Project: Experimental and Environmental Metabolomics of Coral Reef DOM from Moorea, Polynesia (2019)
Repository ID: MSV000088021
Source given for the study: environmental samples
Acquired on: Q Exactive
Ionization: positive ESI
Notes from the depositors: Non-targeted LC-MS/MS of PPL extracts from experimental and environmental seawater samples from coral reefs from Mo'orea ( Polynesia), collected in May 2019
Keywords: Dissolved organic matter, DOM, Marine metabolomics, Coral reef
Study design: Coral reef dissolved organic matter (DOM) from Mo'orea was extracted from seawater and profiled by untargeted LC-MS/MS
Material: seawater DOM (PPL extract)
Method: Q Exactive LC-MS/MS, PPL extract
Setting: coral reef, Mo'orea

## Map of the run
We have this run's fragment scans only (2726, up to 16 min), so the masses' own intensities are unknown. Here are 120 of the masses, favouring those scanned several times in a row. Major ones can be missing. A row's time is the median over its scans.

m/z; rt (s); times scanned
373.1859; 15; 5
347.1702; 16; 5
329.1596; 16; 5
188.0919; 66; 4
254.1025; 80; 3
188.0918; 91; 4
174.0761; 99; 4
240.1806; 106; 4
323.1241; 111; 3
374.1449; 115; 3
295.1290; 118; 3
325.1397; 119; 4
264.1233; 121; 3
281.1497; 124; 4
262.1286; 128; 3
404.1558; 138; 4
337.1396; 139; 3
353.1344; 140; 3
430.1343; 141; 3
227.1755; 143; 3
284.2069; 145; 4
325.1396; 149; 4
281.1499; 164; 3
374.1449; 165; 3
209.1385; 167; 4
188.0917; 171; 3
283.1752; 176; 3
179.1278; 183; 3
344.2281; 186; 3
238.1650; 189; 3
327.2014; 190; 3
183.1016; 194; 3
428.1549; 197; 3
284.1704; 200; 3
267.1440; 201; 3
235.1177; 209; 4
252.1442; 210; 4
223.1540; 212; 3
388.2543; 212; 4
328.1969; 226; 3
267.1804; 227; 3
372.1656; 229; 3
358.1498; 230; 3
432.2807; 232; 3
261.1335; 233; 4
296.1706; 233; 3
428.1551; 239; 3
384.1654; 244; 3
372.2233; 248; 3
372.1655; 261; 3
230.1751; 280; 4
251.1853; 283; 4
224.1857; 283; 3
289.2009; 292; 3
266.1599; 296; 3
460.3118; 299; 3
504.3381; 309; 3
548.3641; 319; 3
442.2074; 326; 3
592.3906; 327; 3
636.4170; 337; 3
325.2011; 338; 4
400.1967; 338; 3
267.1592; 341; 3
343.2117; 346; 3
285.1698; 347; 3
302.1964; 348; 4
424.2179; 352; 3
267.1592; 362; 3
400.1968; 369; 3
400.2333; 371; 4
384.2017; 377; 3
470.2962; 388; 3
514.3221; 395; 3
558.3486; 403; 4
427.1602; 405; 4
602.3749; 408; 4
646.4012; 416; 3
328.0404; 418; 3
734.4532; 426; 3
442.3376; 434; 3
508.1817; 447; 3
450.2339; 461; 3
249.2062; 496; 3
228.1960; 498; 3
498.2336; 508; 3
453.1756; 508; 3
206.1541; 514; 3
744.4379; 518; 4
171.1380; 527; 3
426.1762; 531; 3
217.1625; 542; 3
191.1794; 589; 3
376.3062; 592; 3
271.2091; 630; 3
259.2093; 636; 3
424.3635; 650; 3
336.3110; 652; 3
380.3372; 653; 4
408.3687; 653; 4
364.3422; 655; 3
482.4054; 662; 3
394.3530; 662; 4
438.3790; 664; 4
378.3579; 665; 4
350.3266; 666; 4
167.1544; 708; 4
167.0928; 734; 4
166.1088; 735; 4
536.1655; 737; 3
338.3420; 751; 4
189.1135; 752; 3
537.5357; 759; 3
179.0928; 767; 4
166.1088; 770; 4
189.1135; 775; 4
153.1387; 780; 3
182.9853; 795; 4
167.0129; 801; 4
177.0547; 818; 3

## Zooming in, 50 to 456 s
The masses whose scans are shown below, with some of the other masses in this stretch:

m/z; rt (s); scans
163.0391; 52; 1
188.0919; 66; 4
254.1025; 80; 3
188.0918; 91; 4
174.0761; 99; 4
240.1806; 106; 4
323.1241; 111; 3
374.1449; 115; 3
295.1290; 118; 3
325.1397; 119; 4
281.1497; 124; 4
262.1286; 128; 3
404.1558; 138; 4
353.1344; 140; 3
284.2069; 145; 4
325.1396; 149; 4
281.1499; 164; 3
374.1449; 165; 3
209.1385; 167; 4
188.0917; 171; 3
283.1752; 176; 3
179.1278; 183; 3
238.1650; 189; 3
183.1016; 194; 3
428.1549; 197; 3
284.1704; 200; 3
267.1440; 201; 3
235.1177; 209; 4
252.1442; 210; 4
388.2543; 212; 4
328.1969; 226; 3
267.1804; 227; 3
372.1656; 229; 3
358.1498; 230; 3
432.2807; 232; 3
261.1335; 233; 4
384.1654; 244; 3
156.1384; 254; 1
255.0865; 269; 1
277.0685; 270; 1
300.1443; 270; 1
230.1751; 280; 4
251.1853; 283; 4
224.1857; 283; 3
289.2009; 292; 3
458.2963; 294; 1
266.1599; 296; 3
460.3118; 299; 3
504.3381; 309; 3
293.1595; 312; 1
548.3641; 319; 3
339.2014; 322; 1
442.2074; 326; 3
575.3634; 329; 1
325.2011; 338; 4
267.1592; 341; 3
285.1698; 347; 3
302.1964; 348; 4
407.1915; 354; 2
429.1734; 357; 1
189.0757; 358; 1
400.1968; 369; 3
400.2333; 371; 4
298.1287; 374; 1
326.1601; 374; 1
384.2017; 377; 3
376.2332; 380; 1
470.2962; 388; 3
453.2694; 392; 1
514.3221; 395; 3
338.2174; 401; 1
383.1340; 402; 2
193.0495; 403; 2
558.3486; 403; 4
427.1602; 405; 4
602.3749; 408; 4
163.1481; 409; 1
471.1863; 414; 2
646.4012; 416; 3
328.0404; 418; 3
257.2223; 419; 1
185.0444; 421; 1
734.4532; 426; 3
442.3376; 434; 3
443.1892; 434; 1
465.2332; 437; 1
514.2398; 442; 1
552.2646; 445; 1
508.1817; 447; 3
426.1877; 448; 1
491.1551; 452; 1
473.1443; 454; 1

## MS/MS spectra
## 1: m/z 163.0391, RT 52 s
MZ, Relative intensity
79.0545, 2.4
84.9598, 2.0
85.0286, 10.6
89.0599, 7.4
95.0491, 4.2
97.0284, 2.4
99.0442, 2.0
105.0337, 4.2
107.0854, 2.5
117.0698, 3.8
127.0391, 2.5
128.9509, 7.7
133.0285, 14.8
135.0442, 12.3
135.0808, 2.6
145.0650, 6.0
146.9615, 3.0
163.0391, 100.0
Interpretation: Likely formula C9H6O3 ([M+H]+, ion C9H7O3+).

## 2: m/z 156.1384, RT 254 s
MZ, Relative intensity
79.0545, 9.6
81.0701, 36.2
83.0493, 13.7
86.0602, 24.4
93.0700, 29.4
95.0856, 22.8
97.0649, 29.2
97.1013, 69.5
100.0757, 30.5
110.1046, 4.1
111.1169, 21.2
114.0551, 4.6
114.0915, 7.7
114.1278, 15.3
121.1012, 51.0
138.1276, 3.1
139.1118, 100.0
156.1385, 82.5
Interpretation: The ion is C9H18NO+.
Annotated peaks: 79.0545 C6H7+; 81.0701 C6H9+ loss of C3H9NO; 83.0493 C5H7O+ loss of C4H11N; 86.0602 C4H8NO+ loss of C5H10; 93.0700 C7H9+; 95.0856 C7H11+ loss of C2H7NO; 97.0649 C6H9O+ loss of C3H9N; 97.1013 C7H13+ loss of C2H5NO; 100.0757 C5H10NO+ loss of C4H8; 111.1169 C8H15+ loss of CH3NO; 114.0915 C6H12NO+ loss of C3H6; 114.1278 C7H16N+ loss of C2H2O; 121.1012 C9H13+ loss of H2O + NH3; 139.1118 C9H15O+ loss of NH3; 156.1385 precursor

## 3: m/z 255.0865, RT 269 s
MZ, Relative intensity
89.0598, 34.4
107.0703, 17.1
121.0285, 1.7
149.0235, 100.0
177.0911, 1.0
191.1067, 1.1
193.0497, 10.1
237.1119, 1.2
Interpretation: Tentatively 2-[2-(2-hydroxyethoxy)ethoxycarbonyl]benzoic acid, O=C(O)c1ccccc1C(=O)OCCOCCO (C12H14O6, [M+H]+). Likely class: Benzene and substituted derivatives.
Annotated peaks: 89.0598 C4H9O2+; 107.0703 C4H11O3+; 149.0235 C8H5O3+; 193.0497 C10H9O4+ loss of C2H6O2
Structure candidates for C12H14O6 [M+H]+, most likely first: 2-[2-(2-hydroxyethoxy)ethoxycarbonyl]benzoic acid, O=C(O)c1ccccc1C(=O)OCCOCCO (0.57); bis(2-hydroxyethyl) benzene-1,2-dicarboxylate, O=C(OCCO)c1ccccc1C(=O)OCCO (0.05); not listed (0.38)

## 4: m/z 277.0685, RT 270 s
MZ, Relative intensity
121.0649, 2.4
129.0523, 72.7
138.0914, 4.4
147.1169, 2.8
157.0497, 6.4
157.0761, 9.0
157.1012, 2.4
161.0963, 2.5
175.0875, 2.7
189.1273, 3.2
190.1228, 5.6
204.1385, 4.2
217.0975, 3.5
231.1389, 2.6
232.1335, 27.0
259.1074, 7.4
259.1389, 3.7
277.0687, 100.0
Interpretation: Elutes with scan 3, and together they fit one molecule, C12H14O6, as [M+H]+ there and [M+Na]+ here. The ion is then C12H14NaO6+.
Annotated peaks: 129.0523 C4H10NaO3+; 157.0497 C7H9O4+; 277.0687 precursor
Structure candidates for C12H14O6 [M+Na]+, most likely first: 2-[2-(2-hydroxyethoxy)ethoxycarbonyl]benzoic acid, O=C(O)c1ccccc1C(=O)OCCOCCO (0.27); not listed (0.73)

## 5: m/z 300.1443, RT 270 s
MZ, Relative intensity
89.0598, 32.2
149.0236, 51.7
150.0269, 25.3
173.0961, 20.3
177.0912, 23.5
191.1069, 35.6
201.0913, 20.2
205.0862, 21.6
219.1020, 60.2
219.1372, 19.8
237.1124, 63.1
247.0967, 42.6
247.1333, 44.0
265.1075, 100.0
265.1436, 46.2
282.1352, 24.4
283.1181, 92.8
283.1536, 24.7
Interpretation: The ion is C14H22NO6+.
Annotated peaks: 89.0598 C4H9O2+; 149.0236 C8H5O3+; 173.0961 C12H13O+; 177.0912 C11H13O2+; 191.1069 C12H15O2+; 201.0913 C13H13O2+; 205.0862 C12H13O3+; 219.1020 C13H15O3+; 237.1124 C13H17O4+ loss of CH5NO2; 247.0967 C14H15O4+ loss of 2 H2O + NH3; 265.1075 C14H17O5+ loss of H2O + NH3; 283.1181 C14H19O6+ loss of NH3

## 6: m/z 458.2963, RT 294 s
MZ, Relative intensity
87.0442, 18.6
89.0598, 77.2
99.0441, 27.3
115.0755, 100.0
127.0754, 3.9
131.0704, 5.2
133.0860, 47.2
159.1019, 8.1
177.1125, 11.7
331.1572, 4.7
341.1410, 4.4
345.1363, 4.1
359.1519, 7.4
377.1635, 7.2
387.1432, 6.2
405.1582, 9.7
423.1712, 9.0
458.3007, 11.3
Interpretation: Likely formula C20H40O10 ([M+NH4]+, ion C20H44NO10+).
Annotated peaks: 87.0442 C4H7O2+; 89.0598 C4H9O2+; 99.0441 C5H7O2+; 115.0755 C6H11O2+; 131.0704 C6H11O3+; 133.0860 C6H13O3+; 159.1019 C8H15O3+; 177.1125 C8H17O4+; 458.3007 precursor
Structure candidates for C20H40O10 [M+NH4]+, most likely first: C=COCCOCCOCCOCCOCCOCCOCCOCCOCCO (in silico) (0.08); CCCOC(=O)CCOCCOCCOCCOCCOCCOCCOCCO (in silico) (0.05); not listed (0.87)

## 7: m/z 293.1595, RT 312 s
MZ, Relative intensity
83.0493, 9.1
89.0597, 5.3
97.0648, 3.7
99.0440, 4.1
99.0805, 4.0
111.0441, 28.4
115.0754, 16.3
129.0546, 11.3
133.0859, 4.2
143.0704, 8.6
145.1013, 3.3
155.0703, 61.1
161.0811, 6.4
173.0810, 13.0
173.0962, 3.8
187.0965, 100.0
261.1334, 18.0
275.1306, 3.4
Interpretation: Likely formula C13H24O7 ([M+H]+, ion C13H25O7+).
Annotated peaks: 83.0493 C5H7O+; 89.0597 C4H9O2+; 99.0440 C5H7O2+; 111.0441 C6H7O2+; 115.0754 C6H11O2+; 129.0546 C6H9O3+; 133.0859 C6H13O3+; 143.0704 C7H11O3+; 155.0703 C8H11O3+; 161.0811 C7H13O4+; 173.0810 C8H13O4+; 187.0965 C9H15O4+; 261.1334 C12H21O6+ loss of CH4O

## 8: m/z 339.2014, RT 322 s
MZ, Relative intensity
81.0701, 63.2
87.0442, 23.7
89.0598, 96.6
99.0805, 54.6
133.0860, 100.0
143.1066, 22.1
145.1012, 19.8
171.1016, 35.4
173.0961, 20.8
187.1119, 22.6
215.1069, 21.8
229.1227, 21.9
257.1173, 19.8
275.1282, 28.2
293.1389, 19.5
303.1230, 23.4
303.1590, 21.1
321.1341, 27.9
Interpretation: Likely formula C15H30O8 ([M+H]+, ion C15H31O8+).
Annotated peaks: 81.0701 C6H9+; 87.0442 C4H7O2+; 89.0598 C4H9O2+; 99.0805 C6H11O+; 133.0860 C6H13O3+; 143.1066 C8H15O2+; 145.1012 C11H13+; 171.1016 C9H15O3+; 173.0961 C12H13O+

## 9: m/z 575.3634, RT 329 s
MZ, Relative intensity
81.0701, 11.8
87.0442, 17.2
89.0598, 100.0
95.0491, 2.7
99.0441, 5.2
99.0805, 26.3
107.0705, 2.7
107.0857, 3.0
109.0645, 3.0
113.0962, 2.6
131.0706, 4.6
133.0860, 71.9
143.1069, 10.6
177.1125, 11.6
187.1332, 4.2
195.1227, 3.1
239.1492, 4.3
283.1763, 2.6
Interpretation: Ion formula probably C26H55O13+. Likely class: Organooxygen compounds.
Annotated peaks: 81.0701 C6H9+; 87.0442 C4H7O2+; 89.0598 C4H9O2+; 99.0441 C5H7O2+; 99.0805 C6H11O+; 131.0706 C6H11O3+; 133.0860 C6H13O3+; 143.1069 C8H15O2+; 177.1125 C8H17O4+; 187.1332 C10H19O3+; 239.1492 C10H23O6+

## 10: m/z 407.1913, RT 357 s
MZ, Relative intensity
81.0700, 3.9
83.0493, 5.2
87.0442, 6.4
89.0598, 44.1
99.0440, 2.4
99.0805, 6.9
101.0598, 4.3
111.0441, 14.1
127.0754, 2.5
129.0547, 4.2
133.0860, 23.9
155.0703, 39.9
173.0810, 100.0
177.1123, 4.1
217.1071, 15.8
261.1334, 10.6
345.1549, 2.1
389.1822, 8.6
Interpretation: The ion is C18H31O10+. Likely class: Carboxylic acids and derivatives.
Annotated peaks: 83.0493 C5H7O+; 87.0442 C4H7O2+; 89.0598 C4H9O2+; 99.0805 C6H11O+; 101.0598 C5H9O2+; 111.0441 C6H7O2+; 129.0547 C6H9O3+; 133.0860 C6H13O3+; 155.0703 C8H11O3+; 173.0810 C8H13O4+; 177.1123 C8H17O4+; 217.1071 C10H17O5+; 261.1334 C12H21O6+

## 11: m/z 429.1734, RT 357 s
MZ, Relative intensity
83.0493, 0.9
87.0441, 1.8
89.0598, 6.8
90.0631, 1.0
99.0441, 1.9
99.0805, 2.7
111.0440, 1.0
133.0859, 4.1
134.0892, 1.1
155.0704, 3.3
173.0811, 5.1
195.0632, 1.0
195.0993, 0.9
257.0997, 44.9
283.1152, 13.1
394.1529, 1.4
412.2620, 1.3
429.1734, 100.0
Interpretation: Likely formula C18H30O10 ([M+Na]+, ion C18H30NaO10+). Likely class: Carboxylic acids and derivatives.
Annotated peaks: 87.0441 C4H7O2+; 89.0598 C4H9O2+; 99.0441 C5H7O2+; 99.0805 C6H11O+; 133.0859 C6H13O3+; 155.0704 C8H11O3+; 173.0811 C8H13O4+; 257.0997 C10H18NaO6+; 283.1152 C12H20NaO6+; 429.1734 precursor
Structure candidates for C18H30O10 [M+Na]+, most likely first: O=C(O)CCCCC(=O)OCCOCCOCCOC(=O)CCCCC(=O)O (0.38); not listed (0.62)

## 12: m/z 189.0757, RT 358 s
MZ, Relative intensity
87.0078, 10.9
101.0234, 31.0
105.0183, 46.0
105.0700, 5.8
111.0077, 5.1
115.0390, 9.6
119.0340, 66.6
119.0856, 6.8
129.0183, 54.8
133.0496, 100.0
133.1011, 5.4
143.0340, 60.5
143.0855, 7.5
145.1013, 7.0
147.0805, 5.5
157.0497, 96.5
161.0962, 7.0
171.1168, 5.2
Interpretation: The ion is C8H13O5+. Likely class: Keto acids and derivatives.
Annotated peaks: 87.0078 C3H3O3+; 101.0234 C4H5O3+ loss of C4H8O2; 105.0183 C3H5O4+ loss of C5H8O; 111.0077 C5H3O3+; 115.0390 C5H7O3+ loss of C3H6O2; 119.0340 C4H7O4+ loss of C4H6O; 129.0183 C5H5O4+ loss of C3H8O; 133.0496 C5H9O4+ loss of C3H4O; 143.0340 C6H7O4+ loss of C2H6O; 157.0497 C7H9O4+ loss of CH4O
Structure candidates for C8H12O5 [M+H]+, most likely first: 1-O-ethyl 5-O-methyl 3-oxopentanedioate, CCOC(=O)CC(=O)CC(=O)OC (0.23); 1-O-ethyl 3-O-methyl 2-acetylpropanedioate, CCOC(=O)C(C(C)=O)C(=O)OC (0.10); not listed (0.67)

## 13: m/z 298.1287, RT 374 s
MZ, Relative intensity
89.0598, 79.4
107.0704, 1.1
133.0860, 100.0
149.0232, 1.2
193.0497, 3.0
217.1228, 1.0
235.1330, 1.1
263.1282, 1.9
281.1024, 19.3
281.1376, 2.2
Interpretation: Likely formula C14H16O6 ([M+NH4]+, ion C14H20NO6+).
Annotated peaks: 89.0598 C4H9O2+; 133.0860 C6H13O3+; 281.1024 C14H17O6+ loss of NH3
Structure candidates for C14H16O6 [M+NH4]+, most likely first: O=C1OCCOCCOCCOC(=O)c2ccccc21 (in silico) (0.13); O=C1OCCOCCOCCOC(=O)c2cccc1c2 (0.08); O=C1OCCOCCOCCOC(=O)c2ccc1cc2 (0.04); not listed (0.75)

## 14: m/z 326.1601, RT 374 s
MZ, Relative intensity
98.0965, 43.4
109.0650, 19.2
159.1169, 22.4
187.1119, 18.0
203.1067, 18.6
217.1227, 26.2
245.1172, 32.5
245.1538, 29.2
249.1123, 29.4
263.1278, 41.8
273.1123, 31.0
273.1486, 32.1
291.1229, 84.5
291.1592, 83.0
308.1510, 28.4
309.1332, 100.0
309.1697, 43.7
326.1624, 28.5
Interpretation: The ion is C16H24NO6+.
Annotated peaks: 109.0650 C7H9O+; 159.1169 C12H15+; 187.1119 C13H15O+; 203.1067 C13H15O2+; 217.1227 C14H17O2+; 245.1172 C15H17O3+; 249.1123 C14H17O4+ loss of C2H7NO2; 263.1278 C15H19O4+ loss of CH5NO2; 273.1123 C16H17O4+ loss of 2 H2O + NH3; 291.1229 C16H19O5+ loss of H2O + NH3; 309.1332 C16H21O6+ loss of NH3; 326.1624 precursor

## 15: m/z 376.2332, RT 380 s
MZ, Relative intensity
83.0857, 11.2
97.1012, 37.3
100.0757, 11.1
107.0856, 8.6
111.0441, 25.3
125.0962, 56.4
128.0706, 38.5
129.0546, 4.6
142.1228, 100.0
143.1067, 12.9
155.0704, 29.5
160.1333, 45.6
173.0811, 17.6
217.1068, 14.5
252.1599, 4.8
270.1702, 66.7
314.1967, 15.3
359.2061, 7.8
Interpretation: The ion is C18H34NO7+. Likely class: Fatty Acyls.
Annotated peaks: 83.0857 C6H11+; 97.1012 C7H13+; 100.0757 C5H10NO+; 107.0856 C8H11+; 111.0441 C6H7O2+; 125.0962 C8H13O+; 128.0706 C6H10NO2+; 129.0546 C6H9O3+; 142.1228 C8H16NO+; 143.1067 C8H15O2+; 155.0704 C8H11O3+; 160.1333 C8H18NO2+; 173.0811 C8H13O4+; 217.1068 C10H17O5+; 270.1702 C14H24NO4+; 314.1967 C16H28NO5+ loss of C2H6O2; 359.2061 C18H31O7+ loss of NH3

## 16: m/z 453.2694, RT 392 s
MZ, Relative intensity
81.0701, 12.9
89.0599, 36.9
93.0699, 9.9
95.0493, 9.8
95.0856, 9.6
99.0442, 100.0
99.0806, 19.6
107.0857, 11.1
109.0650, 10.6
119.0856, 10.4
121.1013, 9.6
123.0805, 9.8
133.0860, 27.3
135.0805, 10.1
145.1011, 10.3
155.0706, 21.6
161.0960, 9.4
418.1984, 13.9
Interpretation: Ion formula probably C21H41O10+. This ion alone may not settle the call.
Annotated peaks: 81.0701 C6H9+; 89.0599 C4H9O2+; 93.0699 C7H9+; 95.0493 C6H7O+; 95.0856 C7H11+; 99.0442 C5H7O2+; 99.0806 C6H11O+; 107.0857 C8H11+; 109.0650 C7H9O+; 119.0856 C9H11+; 121.1013 C9H13+; 123.0805 C8H11O+; 133.0860 C6H13O3+; 135.0805 C9H11O+; 145.1011 C11H13+; 155.0706 C8H11O3+; 161.0960 C11H13O+

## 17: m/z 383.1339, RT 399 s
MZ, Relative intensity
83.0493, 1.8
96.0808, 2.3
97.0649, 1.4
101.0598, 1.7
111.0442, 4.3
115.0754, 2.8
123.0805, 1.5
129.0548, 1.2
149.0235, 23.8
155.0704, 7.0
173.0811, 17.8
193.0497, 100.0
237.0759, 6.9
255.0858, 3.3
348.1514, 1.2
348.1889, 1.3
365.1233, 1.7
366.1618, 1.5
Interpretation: The ion is C18H23O9+. May be an in-source fragment.
Annotated peaks: 111.0442 C6H7O2+; 149.0235 C8H5O3+; 155.0704 C8H11O3+; 173.0811 C8H13O4+; 193.0497 C10H9O4+; 237.0759 C12H13O5+

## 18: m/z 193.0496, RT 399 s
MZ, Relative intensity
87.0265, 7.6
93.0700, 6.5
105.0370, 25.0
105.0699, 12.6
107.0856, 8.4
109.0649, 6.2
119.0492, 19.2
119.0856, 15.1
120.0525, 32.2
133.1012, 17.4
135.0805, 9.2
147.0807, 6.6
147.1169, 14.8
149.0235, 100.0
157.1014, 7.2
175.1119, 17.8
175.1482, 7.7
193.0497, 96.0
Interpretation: Ion formula probably C10H9O4+. May be an in-source fragment.
Annotated peaks: 93.0700 C7H9+ loss of C3O4; 105.0699 C8H9+ loss of C2O4; 109.0649 C7H9O+ loss of C3O3; 119.0492 C8H7O+ loss of C2H2O3; 149.0235 C8H5O3+ loss of C2H4O; 193.0497 precursor

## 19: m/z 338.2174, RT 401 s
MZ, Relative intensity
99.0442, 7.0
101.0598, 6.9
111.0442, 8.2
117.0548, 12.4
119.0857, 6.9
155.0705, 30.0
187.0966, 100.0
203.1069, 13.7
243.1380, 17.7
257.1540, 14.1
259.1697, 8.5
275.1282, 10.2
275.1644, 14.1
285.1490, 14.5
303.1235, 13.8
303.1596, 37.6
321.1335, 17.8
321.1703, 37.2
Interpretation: Ion formula probably C15H32NO7+. This ion alone may not settle the call. Some main peaks are unassigned, so the spectrum may be mixed.

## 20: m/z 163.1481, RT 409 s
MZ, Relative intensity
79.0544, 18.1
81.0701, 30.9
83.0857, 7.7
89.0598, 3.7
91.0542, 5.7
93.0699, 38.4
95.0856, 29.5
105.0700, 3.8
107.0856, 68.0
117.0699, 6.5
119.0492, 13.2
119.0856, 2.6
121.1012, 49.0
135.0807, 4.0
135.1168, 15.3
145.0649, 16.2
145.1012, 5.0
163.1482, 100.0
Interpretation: The ion is C12H19+.
Annotated peaks: 79.0544 C6H7+ loss of C6H12; 81.0701 C6H9+ loss of C6H10; 83.0857 C6H11+ loss of C6H8; 91.0542 C7H7+ loss of C5H12; 93.0699 C7H9+ loss of C5H10; 95.0856 C7H11+ loss of C5H8; 105.0700 C8H9+ loss of C4H10; 107.0856 C8H11+ loss of C4H8; 121.1012 C9H13+ loss of C3H6; 135.1168 C10H15+ loss of C2H4; 163.1482 precursor

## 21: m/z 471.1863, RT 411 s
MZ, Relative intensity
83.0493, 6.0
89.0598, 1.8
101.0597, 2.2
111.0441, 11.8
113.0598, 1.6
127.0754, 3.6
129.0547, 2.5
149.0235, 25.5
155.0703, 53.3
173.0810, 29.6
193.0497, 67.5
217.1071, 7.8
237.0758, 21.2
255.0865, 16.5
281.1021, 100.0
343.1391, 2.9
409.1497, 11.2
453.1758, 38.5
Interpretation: Ion formula probably C22H31O11+.
Annotated peaks: 83.0493 C5H7O+; 111.0441 C6H7O2+; 149.0235 C8H5O3+; 155.0703 C8H11O3+; 173.0810 C8H13O4+; 193.0497 C10H9O4+; 217.1071 C10H17O5+; 237.0758 C12H13O5+; 255.0865 C12H15O6+; 281.1021 C14H17O6+; 409.1497 C20H25O9+ loss of C2H6O2; 453.1758 C22H29O10+ loss of H2O

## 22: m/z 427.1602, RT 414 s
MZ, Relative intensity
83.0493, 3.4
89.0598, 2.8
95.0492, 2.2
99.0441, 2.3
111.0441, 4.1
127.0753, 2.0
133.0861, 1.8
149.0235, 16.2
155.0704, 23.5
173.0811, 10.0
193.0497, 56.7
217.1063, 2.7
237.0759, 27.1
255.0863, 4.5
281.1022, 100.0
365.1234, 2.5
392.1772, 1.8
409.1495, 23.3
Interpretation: Likely formula C20H26O10 ([M+H]+, ion C20H27O10+).
Annotated peaks: 111.0441 C6H7O2+; 149.0235 C8H5O3+; 155.0704 C8H11O3+; 173.0811 C8H13O4+; 193.0497 C10H9O4+; 237.0759 C12H13O5+; 255.0863 C12H15O6+; 281.1022 C14H17O6+; 409.1495 C20H25O9+ loss of H2O

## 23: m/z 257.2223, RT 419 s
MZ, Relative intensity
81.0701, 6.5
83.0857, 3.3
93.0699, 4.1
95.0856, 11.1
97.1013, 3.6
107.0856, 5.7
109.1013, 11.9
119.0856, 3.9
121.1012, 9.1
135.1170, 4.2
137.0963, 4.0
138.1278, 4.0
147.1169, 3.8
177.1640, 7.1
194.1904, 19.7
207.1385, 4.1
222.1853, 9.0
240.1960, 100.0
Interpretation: Likely formula C14H28N2O2 ([M+H]+, ion C14H29N2O2+). Likely class: Fatty Acyls.
Annotated peaks: 81.0701 C6H9+; 93.0699 C7H9+; 95.0856 C7H11+; 107.0856 C8H11+; 109.1013 C8H13+; 121.1012 C9H13+; 135.1170 C10H15+; 137.0963 C9H13O+; 138.1278 C9H16N+; 177.1640 C13H21+; 194.1904 C13H24N+ loss of CH5NO2; 222.1853 C14H24NO+ loss of H2O + NH3; 240.1960 C14H26NO2+ loss of NH3
Structure candidates, most likely first: tetradecanediamide, NC(=O)CCCCCCCCCCCCC(N)=O as [M+H]+ (0.44); 13-cyanotridecanoic acid, N#CCCCCCCCCCCCCC(=O)O as [M+NH4]+ (0.07); not listed (0.49)

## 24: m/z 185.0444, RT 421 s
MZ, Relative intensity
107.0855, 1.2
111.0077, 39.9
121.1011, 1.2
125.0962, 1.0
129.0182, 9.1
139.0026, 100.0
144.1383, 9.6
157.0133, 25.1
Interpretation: The ion is C8H9O5+.
Annotated peaks: 111.0077 C5H3O3+ loss of C3H6O2; 129.0182 C5H5O4+ loss of C3H4O; 157.0133 C6H5O5+ loss of C2H4
Structure candidates, most likely first: 3-ethoxycarbonylpent-2-enedioic acid, CCOC(=O)C(=CC(=O)O)CC(=O)O as [M+H-H2O]+ (0.25); ethyl 2-(2,5-dioxofuran-3-yl)acetate, CCOC(=O)CC1=CC(=O)OC1=O as [M+H]+ (0.18); Ethyl aconitate, CCOC(=O)C=C(CC(=O)O)C(=O)O as [M+H-H2O]+ (0.13); ethyl (2E)-2-(4-hydroxy-5-oxofuran-2-ylidene)acetate, CCOC(=O)C=C1C=C(O)C(=O)O1 as [M+H]+ (0.04); not listed (0.40)

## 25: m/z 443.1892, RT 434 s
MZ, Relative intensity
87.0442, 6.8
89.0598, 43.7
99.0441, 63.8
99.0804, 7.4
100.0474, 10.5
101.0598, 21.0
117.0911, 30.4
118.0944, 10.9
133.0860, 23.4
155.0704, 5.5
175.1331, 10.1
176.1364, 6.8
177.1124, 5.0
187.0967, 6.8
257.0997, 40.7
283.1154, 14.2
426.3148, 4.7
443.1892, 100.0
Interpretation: Likely formula C19H32O10 ([M+Na]+, ion C19H32NaO10+).
Annotated peaks: 87.0442 C4H7O2+; 89.0598 C4H9O2+; 99.0441 C5H7O2+; 99.0804 C6H11O+; 101.0598 C5H9O2+; 117.0911 C6H13O2+; 133.0860 C6H13O3+; 155.0704 C8H11O3+; 175.1331 C9H19O3+; 177.1124 C8H17O4+; 187.0967 C9H15O4+; 257.0997 C10H18NaO6+; 283.1154 C12H20NaO6+; 443.1892 precursor

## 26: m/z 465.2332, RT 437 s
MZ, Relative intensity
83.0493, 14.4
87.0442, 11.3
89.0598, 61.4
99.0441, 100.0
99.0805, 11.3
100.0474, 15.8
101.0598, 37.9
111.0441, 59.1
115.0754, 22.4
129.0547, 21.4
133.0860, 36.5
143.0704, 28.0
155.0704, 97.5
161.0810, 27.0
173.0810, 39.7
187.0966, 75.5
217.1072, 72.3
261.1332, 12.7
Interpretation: Likely formula C21H36O11 ([M+H]+, ion C21H37O11+). Likely class: Carboxylic acids and derivatives.
Annotated peaks: 83.0493 C5H7O+; 87.0442 C4H7O2+; 89.0598 C4H9O2+; 99.0441 C5H7O2+; 99.0805 C6H11O+; 101.0598 C5H9O2+; 111.0441 C6H7O2+; 115.0754 C6H11O2+; 129.0547 C6H9O3+; 133.0860 C6H13O3+; 143.0704 C7H11O3+; 155.0704 C8H11O3+; 161.0810 C7H13O4+; 173.0810 C8H13O4+; 187.0966 C9H15O4+; 217.1072 C10H17O5+; 261.1332 C12H21O6+

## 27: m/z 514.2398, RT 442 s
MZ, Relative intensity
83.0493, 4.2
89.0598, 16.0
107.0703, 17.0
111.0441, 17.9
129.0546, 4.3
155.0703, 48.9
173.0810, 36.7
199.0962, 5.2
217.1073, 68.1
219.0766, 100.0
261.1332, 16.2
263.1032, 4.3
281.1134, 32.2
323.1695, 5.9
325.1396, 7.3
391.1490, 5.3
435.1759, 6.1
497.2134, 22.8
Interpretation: Ion formula probably C23H36N3O10+.
Annotated peaks: 83.0493 C5H7O+; 89.0598 C4H9O2+; 107.0703 C4H11O3+; 111.0441 C6H7O2+; 129.0546 C6H9O3+; 155.0703 C8H11O3+; 173.0810 C8H13O4+; 199.0962 C10H15O4+; 217.1073 C10H17O5+; 219.0766 C11H11N2O3+; 261.1332 C12H21O6+; 263.1032 C13H15N2O4+; 281.1134 C13H17N2O5+; 323.1695 C14H27O8+; 325.1396 C15H21N2O6+; 435.1759 C21H27N2O8+; 497.2134 C23H33N2O10+ loss of NH3

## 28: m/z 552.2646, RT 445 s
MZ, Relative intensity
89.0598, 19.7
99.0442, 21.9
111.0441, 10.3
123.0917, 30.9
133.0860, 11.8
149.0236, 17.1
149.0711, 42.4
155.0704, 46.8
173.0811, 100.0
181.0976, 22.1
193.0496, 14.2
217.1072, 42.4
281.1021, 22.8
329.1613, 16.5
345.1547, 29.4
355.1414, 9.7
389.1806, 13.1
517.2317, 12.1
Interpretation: Likely formula C24H38O13 ([M+NH4]+, ion C24H42NO13+). This ion alone may not settle the call.
Annotated peaks: 89.0598 C4H9O2+; 99.0442 C5H7O2+; 111.0441 C6H7O2+; 133.0860 C6H13O3+; 149.0236 C8H5O3+; 155.0704 C8H11O3+; 173.0811 C8H13O4+; 193.0496 C10H9O4+; 217.1072 C10H17O5+; 281.1021 C14H17O6+; 345.1547 C16H25O8+; 389.1806 C18H29O9+

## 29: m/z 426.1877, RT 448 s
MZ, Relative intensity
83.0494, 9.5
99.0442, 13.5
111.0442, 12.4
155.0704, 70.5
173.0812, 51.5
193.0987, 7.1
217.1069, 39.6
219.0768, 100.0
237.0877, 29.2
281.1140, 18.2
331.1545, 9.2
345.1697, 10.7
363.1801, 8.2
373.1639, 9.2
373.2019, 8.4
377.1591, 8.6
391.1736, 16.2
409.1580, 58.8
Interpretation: Ion formula probably C19H28N3O8+.
Annotated peaks: 83.0494 C5H7O+; 99.0442 C5H7O2+; 111.0442 C6H7O2+; 155.0704 C8H11O3+; 173.0812 C8H13O4+; 217.1069 C10H17O5+; 219.0768 C11H11N2O3+; 237.0877 C11H13N2O4+; 281.1140 C13H17N2O5+; 391.1736 C19H25N3O6+•

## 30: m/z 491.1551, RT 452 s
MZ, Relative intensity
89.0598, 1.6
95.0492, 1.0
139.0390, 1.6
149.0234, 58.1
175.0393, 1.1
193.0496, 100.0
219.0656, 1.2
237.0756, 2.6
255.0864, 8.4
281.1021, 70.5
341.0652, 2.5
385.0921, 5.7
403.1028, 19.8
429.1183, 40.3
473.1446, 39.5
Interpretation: The ion is C24H27O11+. Likely class: Carboxylic acids and derivatives.
Annotated peaks: 149.0234 C8H5O3+; 193.0496 C10H9O4+; 255.0864 C12H15O6+; 281.1021 C14H17O6+; 385.0921 C20H17O8+; 403.1028 C20H19O9+ loss of C4H8O2; 429.1183 C22H21O9+ loss of C2H6O2; 473.1446 C24H25O10+ loss of H2O

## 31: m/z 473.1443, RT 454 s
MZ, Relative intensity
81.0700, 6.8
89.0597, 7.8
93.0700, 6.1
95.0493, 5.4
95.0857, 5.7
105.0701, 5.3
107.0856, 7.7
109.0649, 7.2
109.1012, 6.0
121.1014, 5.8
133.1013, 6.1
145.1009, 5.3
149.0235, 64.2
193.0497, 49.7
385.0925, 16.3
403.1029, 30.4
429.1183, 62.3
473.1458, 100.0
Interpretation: Ion formula probably C24H25O10+.
Annotated peaks: 81.0700 C6H9+; 89.0597 C4H9O2+; 93.0700 C7H9+; 95.0493 C6H7O+; 95.0857 C7H11+; 105.0701 C8H9+; 107.0856 C8H11+; 109.0649 C7H9O+; 109.1012 C8H13+; 121.1014 C9H13+; 133.1013 C10H13+; 145.1009 C11H13+; 149.0235 C8H5O3+; 193.0497 C10H9O4+; 385.0925 C20H17O8+ loss of C4H8O2; 403.1029 C20H19O9+ loss of C4H6O; 429.1183 C22H21O9+ loss of C2H4O; 473.1458 precursor

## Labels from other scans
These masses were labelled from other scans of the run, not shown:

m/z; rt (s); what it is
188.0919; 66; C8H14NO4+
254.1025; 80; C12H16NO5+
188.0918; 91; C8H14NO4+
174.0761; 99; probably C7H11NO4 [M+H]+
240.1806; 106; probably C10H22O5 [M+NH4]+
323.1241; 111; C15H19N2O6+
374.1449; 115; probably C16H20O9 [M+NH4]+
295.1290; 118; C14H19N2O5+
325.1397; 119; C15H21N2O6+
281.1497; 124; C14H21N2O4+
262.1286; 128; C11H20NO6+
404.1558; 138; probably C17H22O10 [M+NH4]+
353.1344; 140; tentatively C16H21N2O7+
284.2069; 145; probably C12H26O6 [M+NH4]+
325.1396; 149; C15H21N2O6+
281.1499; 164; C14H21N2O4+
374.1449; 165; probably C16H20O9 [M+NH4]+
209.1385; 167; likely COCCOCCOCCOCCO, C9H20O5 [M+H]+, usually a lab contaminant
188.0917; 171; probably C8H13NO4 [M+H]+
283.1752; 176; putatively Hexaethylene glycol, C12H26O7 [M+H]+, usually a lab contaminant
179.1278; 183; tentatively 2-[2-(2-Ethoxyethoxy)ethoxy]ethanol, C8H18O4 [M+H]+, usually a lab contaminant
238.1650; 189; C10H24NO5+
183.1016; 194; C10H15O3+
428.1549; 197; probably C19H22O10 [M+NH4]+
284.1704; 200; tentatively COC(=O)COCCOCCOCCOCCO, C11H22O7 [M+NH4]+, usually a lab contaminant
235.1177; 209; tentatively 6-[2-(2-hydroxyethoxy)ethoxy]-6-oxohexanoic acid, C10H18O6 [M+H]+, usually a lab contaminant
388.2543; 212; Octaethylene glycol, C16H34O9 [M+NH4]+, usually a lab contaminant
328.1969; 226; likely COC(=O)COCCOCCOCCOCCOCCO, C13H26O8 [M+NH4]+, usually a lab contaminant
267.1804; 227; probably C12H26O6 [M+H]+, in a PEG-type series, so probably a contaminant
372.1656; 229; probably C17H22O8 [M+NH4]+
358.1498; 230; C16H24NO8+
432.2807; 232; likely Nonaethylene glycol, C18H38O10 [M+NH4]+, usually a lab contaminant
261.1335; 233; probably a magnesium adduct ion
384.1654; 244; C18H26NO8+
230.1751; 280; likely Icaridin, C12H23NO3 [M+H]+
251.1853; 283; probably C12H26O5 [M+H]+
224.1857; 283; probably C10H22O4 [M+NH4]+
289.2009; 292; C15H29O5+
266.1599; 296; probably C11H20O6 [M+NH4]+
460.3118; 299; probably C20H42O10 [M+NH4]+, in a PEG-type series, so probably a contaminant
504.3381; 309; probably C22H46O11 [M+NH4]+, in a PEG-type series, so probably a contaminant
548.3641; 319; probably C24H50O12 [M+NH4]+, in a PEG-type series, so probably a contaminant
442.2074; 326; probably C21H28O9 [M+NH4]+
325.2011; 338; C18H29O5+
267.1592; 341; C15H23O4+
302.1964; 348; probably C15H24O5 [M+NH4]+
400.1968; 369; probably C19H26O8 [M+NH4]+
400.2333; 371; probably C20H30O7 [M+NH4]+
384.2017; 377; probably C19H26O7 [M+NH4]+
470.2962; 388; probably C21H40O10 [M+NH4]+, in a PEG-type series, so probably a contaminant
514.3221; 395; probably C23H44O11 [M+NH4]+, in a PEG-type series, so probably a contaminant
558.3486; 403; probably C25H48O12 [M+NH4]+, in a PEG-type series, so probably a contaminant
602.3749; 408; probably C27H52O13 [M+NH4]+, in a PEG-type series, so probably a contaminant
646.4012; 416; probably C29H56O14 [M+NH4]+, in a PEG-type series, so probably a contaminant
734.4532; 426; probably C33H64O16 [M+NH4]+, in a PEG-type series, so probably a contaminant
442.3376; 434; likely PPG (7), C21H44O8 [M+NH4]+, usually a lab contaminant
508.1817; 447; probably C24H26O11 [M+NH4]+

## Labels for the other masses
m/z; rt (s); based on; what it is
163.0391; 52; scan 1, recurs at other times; probably C9H6O3 [M+H]+ (perhaps background, or a peak's tail)
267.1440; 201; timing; probably [M+H]+ of the molecule that gives 284.1704 (tentatively COC(=O)COCCOCCOCCOCCO), usually a lab contaminant
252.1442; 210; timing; probably [M+NH4]+ of the molecule that gives 235.1177 (C10H18O6), usually a lab contaminant
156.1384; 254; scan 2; C9H18NO+
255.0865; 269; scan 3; tentatively 2-[2-(2-hydroxyethoxy)ethoxycarbonyl]benzoic acid, C12H14O6 [M+H]+, usually a lab contaminant
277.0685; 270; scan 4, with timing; probably [M+Na]+ of the molecule that gives 255.0865 (C12H14O6), usually a lab contaminant
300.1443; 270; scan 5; C14H22NO6+
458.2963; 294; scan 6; probably C20H40O10 [M+NH4]+, in a PEG-type series, so probably a contaminant
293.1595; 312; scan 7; probably C13H24O7 [M+H]+
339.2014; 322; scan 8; probably C15H30O8 [M+H]+
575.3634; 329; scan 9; tentatively C26H55O13+
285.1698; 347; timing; probably [M+H]+ of the molecule that gives 302.1964 (C15H24O5)
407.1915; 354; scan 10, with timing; probably [M+H]+ of the molecule that gives 429.1734 (C18H30O10)
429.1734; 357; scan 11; probably C18H30O10 [M+Na]+
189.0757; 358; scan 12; C8H13O5+
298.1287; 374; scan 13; probably C14H16O6 [M+NH4]+
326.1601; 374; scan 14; C16H24NO6+
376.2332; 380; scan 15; C18H34NO7+
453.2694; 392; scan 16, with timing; probably [M+H]+ of the molecule that gives 470.2962 (C21H40O10), in a PEG-type series, so probably a contaminant
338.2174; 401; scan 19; tentatively C15H32NO7+ (the spectrum may be mixed)
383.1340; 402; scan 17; C18H23O9+
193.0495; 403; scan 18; tentatively C10H9O4+
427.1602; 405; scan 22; probably C20H26O10 [M+H]+
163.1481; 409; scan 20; C12H19+
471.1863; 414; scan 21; tentatively C22H31O11+
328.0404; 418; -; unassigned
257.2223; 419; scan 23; probably C14H28N2O2 [M+H]+
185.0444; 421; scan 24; C8H9O5+
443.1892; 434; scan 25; probably C19H32O10 [M+Na]+
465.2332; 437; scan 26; probably C21H36O11 [M+H]+
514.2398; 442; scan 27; tentatively C23H36N3O10+
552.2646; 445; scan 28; probably C24H38O13 [M+NH4]+
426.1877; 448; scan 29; tentatively C19H28N3O8+
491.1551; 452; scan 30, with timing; probably [M+H]+ of the molecule that gives 508.1817 (C24H26O11)
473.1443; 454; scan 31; tentatively C24H25O10+

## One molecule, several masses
- At 200 s, 2 masses probably come from one molecule, tentatively COC(=O)COCCOCCOCCOCCO (C11H22O7), usually a lab contaminant: 284.1704 [M+NH4]+ and 267.1440 [M+H]+.
- At 209 s, 2 masses probably come from one molecule, tentatively 6-[2-(2-hydroxyethoxy)ethoxy]-6-oxohexanoic acid (C10H18O6), usually a lab contaminant: 235.1177 [M+H]+ and 252.1442 [M+NH4]+.
- At 269 s, 2 masses probably come from one molecule, tentatively 2-[2-(2-hydroxyethoxy)ethoxycarbonyl]benzoic acid (C12H14O6), usually a lab contaminant: 255.0865 [M+H]+ and 277.0685 [M+Na]+.
- At 348 s, 2 masses probably come from one molecule, C15H24O5: 302.1964 [M+NH4]+ and 285.1698 [M+H]+.
- At 357 s, 2 masses probably come from one molecule, C18H30O10: 429.1734 [M+Na]+ and 407.1915 [M+H]+.
- At 388 s, 2 masses probably come from one molecule, C21H40O10, in a PEG-type series, so probably a contaminant: 470.2962 [M+NH4]+ and 453.2694 [M+H]+.
- At 447 s, 2 masses probably come from one molecule, C24H26O11: 508.1817 [M+NH4]+ and 491.1551 [M+H]+.